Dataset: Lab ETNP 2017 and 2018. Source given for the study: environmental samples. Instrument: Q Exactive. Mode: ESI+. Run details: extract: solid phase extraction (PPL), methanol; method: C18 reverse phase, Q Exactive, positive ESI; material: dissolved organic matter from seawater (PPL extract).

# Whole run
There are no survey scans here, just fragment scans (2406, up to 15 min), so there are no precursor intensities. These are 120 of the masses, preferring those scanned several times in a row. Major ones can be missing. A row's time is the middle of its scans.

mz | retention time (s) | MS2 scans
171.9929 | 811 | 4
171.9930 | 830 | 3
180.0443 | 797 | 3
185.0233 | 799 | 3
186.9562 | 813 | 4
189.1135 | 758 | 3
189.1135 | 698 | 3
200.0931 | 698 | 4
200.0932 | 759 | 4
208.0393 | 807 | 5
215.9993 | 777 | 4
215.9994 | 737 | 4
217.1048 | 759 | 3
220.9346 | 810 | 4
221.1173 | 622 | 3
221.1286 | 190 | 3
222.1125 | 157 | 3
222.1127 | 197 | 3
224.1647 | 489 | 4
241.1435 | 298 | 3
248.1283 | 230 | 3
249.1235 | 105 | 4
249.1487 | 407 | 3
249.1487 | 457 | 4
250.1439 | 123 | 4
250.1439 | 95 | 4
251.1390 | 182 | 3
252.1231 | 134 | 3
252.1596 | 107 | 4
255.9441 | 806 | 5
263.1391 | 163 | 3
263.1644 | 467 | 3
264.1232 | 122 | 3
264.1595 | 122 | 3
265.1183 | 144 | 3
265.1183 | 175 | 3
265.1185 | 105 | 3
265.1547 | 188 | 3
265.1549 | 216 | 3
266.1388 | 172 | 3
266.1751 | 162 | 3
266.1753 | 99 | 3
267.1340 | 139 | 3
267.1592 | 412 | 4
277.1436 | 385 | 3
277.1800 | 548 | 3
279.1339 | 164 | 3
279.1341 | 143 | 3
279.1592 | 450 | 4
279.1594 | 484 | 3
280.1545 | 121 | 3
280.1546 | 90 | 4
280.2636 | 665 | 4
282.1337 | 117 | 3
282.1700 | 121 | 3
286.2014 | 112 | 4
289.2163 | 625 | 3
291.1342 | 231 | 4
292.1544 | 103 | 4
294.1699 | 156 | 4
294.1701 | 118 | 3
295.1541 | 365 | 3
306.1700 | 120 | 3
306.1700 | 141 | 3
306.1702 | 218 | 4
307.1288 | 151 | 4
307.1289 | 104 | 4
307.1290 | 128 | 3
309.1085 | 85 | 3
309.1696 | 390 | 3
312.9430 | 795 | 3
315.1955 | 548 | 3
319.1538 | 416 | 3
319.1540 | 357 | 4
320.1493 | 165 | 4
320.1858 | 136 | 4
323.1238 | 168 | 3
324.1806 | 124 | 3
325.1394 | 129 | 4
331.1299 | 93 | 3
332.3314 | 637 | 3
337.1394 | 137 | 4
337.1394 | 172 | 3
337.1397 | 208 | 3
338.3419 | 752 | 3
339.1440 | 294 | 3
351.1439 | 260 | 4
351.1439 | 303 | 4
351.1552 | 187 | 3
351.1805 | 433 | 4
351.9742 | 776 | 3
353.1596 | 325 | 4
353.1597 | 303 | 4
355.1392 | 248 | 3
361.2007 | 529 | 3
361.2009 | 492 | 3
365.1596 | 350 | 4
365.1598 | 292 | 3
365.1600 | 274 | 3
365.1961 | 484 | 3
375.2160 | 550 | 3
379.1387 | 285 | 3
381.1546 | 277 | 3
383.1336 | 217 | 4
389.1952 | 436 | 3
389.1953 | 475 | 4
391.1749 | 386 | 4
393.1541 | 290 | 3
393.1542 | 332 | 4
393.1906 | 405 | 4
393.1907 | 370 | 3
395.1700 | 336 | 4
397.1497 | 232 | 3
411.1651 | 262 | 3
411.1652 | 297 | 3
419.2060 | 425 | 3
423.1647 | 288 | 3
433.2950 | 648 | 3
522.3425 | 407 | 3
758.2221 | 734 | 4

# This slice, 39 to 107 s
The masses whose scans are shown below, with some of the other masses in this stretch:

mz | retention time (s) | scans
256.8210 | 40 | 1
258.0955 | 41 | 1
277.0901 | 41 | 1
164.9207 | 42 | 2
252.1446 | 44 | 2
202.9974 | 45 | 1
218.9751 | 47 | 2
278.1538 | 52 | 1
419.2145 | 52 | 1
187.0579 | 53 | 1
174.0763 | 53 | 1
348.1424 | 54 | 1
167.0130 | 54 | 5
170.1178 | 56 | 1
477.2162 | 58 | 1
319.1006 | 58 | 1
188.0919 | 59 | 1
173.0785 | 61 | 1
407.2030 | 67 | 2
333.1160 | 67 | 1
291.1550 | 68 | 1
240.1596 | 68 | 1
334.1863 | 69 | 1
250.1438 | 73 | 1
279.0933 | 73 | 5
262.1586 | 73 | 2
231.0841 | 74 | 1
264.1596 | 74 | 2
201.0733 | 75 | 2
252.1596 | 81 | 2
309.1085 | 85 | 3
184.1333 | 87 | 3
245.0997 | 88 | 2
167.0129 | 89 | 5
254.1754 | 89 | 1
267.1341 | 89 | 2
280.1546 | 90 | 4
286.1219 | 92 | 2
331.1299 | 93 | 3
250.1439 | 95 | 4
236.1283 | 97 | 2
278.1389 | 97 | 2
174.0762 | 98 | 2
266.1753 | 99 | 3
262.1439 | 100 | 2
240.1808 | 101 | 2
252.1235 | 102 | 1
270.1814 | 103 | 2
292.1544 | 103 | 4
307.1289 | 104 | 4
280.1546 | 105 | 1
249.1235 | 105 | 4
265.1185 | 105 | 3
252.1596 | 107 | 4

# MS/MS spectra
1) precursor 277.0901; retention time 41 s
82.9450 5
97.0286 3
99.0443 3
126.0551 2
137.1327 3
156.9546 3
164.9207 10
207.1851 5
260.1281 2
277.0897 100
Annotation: By mass alone: 126.0551 C6H8NO2+, 99.0443 C5H7O2+, 97.0286 C5H5O2+.

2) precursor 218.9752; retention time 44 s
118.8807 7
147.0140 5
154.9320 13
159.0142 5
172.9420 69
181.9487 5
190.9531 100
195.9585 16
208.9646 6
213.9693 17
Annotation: Reads as inorganic or metal-containing ion. Confidence 0.80.

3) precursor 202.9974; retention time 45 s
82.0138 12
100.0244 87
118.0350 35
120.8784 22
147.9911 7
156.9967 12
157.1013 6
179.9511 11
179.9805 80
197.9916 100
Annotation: Probably not a sample metabolite as such: magnesium adduct ion, MgC4H7N2O4S+. Confidence 0.50.

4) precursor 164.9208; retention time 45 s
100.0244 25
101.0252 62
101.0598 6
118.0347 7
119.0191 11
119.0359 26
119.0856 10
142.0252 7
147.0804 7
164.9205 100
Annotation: No annotation.

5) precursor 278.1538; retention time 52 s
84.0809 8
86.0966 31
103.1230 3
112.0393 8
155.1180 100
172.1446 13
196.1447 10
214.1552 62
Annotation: By mass alone: 172.1446 C8H18N3O+, 155.1180 C8H15N2O+, 86.0966 C5H12N+, 84.0809 C5H10N+. Possible markers: 86.0966 (leucine or isoleucine immonium).

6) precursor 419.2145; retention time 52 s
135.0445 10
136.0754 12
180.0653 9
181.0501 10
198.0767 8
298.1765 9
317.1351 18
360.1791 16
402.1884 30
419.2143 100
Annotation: Probably not a sample metabolite as such: calcium adduct ion, CaC14H36N4O6Na+. Confidence 0.56.

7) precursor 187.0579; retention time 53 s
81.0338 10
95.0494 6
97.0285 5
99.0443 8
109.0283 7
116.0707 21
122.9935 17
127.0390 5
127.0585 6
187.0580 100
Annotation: The ion is C6H12NaO5+. This scan alone may not settle the call.

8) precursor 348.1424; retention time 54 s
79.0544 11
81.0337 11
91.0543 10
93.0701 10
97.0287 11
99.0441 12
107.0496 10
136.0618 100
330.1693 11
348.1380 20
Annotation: By mass alone: 136.0618 C5H6N5+, 107.0496 C7H7O+, 99.0441 C5H7O2+, 97.0287 C5H5O2+, 93.0701 C7H9+, 91.0543 C7H7+, 81.0337 C5H5O+, 79.0544 C6H7+. Possible markers: 136.0618 (protonated adenine).

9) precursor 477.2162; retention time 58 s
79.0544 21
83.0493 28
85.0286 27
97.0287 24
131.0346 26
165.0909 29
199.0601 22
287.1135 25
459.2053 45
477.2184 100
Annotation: Losses from the precursor: H2O to 459.2053. By mass alone: 97.0287 C5H5O2+, 85.0286 C4H5O2+, 83.0493 C5H7O+, 79.0544 C6H7+. Candidate ion formulas, none certain: C17H34N4NaO10+ 0.19; C23H33N4O5S+ 0.16.

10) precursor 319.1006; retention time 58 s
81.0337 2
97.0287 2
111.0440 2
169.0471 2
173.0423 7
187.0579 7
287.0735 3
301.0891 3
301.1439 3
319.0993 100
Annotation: Best ion formula, uncertain: C11H20NaO9+. This scan alone may not settle the call. Confidence 0.89.
Fragment ions: m/z 81.0337 C5H5O+; m/z 97.0287 C5H5O2+; m/z 111.0440 C6H7O2+; m/z 169.0471 C6H10NaO4+; m/z 173.0423 C5H10NaO5+; m/z 187.0579 C6H12NaO5+; m/z 287.0735 C10H16NaO8+; m/z 301.0891 C11H18NaO8+; m/z 319.0993 precursor

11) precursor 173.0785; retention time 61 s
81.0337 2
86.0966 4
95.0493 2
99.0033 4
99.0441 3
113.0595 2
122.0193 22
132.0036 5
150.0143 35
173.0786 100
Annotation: By mass alone: 99.0441 C5H7O2+.

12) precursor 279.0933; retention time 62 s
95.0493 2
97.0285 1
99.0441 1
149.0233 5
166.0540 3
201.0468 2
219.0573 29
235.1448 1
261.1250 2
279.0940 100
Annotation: Best ion formula, uncertain: C18H16OP+.

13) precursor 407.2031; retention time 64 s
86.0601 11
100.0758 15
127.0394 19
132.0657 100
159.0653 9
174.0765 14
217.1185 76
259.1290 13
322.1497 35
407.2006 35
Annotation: Best ion formula, uncertain: C17H31N2O9+. This scan alone may not settle the call. Confidence 0.72.
Fragment ions: m/z 86.0601 C4H8NO+; m/z 100.0758 C5H10NO+; m/z 127.0394 C6H7O3+; m/z 132.0657 C5H10NO3+; m/z 159.0653 C7H11O4+; m/z 174.0765 C7H12NO4+; m/z 217.1185 C9H17N2O4+; m/z 259.1290 C11H19N2O5+; m/z 322.1497 C13H24NO8+; m/z 407.2006 precursor

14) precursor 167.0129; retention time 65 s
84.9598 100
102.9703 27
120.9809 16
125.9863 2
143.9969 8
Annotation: Reads as inorganic or metal-containing ion. Confidence 0.80.

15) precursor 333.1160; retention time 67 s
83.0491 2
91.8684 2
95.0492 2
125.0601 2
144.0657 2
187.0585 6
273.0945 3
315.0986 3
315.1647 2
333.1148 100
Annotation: Best ion formula, uncertain: C12H22NaO9+.

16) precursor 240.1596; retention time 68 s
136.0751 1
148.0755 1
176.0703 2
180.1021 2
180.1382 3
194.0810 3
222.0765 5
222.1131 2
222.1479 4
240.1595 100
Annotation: Best ion formula, uncertain: C13H22NO3+.

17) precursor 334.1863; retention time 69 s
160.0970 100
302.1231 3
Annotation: Best ion formula, uncertain: C15H28NO7+. This scan alone may not settle the call. Confidence 0.88.
Fragment ions: m/z 160.0970 C7H14NO3+

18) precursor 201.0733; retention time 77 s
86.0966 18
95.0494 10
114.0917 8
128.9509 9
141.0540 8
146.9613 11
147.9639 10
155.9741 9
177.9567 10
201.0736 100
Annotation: Unassigned.

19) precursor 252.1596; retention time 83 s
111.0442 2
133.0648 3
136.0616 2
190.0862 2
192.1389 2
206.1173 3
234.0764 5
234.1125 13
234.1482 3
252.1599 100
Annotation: Best ion formula, uncertain: C14H22NO3+.

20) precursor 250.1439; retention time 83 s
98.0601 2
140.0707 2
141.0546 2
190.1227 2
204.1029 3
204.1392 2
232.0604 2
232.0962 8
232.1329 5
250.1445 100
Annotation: The ion is C14H20NO3+. Confidence 1.00.
Fragment ions: m/z 98.0601 C5H8NO+; m/z 140.0707 C7H10NO2+; m/z 141.0546 C7H9O3+; m/z 190.1227 C12H16NO+; m/z 204.1029 C12H14NO2+; m/z 204.1392 C13H18NO+; m/z 232.1329 C14H18NO2+; m/z 250.1445 precursor

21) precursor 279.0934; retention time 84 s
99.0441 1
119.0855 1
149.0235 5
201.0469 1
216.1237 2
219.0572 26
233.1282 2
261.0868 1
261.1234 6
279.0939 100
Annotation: Best ion formula, uncertain: C18H16OP+.

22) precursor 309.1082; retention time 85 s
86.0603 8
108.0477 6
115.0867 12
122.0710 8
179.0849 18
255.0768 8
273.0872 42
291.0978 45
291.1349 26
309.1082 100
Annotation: Likely formula C14H16N2O6 ([M+H]+, ion C14H17N2O6+). Confidence 0.78.
Fragment ions: m/z 86.0603 C4H8NO+; m/z 115.0867 C5H11N2O+; m/z 255.0768 C14H11N2O3+; m/z 273.0872 C14H13N2O4+; m/z 291.0978 C14H15N2O5+; m/z 309.1082 precursor

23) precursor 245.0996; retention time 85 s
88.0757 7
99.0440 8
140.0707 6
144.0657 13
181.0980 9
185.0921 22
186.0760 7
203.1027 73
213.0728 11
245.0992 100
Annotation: Best ion formula, uncertain: C9H18NaO6+. This scan alone may not settle the call.

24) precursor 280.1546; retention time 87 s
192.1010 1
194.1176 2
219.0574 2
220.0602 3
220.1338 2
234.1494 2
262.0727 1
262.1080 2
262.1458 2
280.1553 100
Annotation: Best ion formula, uncertain: C15H22NO4+. Confidence 0.76.
Fragment ions: m/z 194.1176 C11H16NO2+; m/z 220.1338 C13H18NO2+; m/z 234.1494 C14H20NO2+; m/z 280.1553 precursor

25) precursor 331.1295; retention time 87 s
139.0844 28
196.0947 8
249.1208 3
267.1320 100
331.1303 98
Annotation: Likely formula C12H24N2O5S ([M+Na]+, ion C12H24N2NaO5S+). Confidence 0.87.
Fragment ions: m/z 139.0844 C5H12N2NaO+; m/z 196.0947 C8H15NNaO3+; m/z 267.1320 C11H20N2NaO4+; m/z 331.1303 precursor
Ranked candidates for C12H24N2O5S [M+Na]+: C[S+]([O-])CCNC(=O)CCNC(=O)C(O)C(C)(C)CO (in silico) (14%); something else (86%)

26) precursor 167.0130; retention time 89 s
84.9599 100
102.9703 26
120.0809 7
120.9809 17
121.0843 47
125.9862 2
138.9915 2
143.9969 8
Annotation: Reads as inorganic or metal-containing ion. This scan alone may not settle the call. Confidence 0.78.

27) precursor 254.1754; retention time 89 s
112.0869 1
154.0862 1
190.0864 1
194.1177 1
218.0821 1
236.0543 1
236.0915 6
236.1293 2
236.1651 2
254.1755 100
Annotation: Best ion formula, uncertain: C14H24NO3+. This scan alone may not settle the call.

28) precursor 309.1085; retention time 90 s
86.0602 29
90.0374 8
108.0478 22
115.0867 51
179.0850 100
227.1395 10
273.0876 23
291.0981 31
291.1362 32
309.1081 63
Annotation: The ion is C14H17N2O6+. This scan alone may not settle the call.

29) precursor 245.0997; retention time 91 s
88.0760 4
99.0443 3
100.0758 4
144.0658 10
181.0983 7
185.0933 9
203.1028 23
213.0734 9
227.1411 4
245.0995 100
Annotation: Losses from the precursor: CH4O to 213.0734. By mass alone: 100.0758 C5H10NO+, 88.0760 C4H10NO+.

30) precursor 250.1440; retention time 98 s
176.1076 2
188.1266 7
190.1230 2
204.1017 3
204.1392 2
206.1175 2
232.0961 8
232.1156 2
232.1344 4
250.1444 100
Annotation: Best ion formula, uncertain: C14H20NO3+.

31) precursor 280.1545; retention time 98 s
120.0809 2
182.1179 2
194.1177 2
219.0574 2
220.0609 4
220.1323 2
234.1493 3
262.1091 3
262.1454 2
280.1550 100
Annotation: The ion is C15H22NO4+. Confidence 0.98.
Fragment ions: m/z 120.0809 C8H10N+; m/z 182.1179 C10H16NO2+; m/z 194.1177 C11H16NO2+; m/z 234.1493 C14H20NO2+; m/z 280.1550 precursor

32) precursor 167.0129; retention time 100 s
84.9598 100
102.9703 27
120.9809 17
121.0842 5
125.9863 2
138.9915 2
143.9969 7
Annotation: Reads as inorganic or metal-containing ion. Confidence 0.80.

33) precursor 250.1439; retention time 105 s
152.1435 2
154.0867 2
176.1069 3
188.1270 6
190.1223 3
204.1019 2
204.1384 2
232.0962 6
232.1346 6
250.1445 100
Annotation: Best ion formula, uncertain: C14H20NO3+.

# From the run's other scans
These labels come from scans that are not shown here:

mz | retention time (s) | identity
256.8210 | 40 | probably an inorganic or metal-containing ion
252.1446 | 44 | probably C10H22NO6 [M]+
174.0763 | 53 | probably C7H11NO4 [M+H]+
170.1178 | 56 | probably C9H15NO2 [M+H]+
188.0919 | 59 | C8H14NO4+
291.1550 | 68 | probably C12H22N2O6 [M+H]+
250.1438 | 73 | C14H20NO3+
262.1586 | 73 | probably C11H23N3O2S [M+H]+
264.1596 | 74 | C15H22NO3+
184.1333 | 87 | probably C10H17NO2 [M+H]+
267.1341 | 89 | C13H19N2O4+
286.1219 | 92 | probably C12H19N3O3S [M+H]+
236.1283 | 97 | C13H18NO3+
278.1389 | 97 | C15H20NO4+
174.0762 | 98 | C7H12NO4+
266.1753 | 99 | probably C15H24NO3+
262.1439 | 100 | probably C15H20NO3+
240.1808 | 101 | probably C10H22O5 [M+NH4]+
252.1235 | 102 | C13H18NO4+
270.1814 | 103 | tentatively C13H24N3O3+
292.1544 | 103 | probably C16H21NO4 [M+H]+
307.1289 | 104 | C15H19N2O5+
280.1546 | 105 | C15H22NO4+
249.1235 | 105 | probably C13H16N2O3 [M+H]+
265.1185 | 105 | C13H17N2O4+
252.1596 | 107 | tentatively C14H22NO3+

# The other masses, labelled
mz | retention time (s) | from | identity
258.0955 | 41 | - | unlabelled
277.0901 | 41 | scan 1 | unlabelled
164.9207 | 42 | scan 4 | unlabelled
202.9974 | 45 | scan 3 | probably a magnesium adduct ion
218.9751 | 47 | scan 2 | probably an inorganic or metal-containing ion
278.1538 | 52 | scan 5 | unlabelled
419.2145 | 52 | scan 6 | probably a calcium adduct ion
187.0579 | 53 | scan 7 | probably C6H12NaO5+
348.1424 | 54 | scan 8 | unlabelled
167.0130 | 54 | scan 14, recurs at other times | probably an inorganic or metal-containing ion (perhaps background, or a peak's tail)
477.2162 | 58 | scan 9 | unlabelled
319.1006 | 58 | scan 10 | tentatively C11H20NaO9+
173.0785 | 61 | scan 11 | unlabelled
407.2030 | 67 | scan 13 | tentatively C17H31N2O9+
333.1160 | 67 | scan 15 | tentatively C12H22NaO9+
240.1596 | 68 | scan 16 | tentatively C13H22NO3+
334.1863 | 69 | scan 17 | tentatively C15H28NO7+
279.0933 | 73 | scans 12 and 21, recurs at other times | tentatively C18H16OP+ (perhaps background, or a peak's tail)
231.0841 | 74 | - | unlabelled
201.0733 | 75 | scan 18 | unlabelled
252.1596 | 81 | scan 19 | tentatively C14H22NO3+
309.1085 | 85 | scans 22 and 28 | probably C14H16N2O6 [M+H]+
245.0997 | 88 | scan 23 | tentatively C9H18NaO6+
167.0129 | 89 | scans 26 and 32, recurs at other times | probably an inorganic or metal-containing ion (perhaps background, or a peak's tail)
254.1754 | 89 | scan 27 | tentatively C14H24NO3+
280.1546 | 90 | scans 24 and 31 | tentatively C15H22NO4+
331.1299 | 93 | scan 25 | probably C12H24N2O5S [M+Na]+
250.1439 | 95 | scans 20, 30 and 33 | C14H20NO3+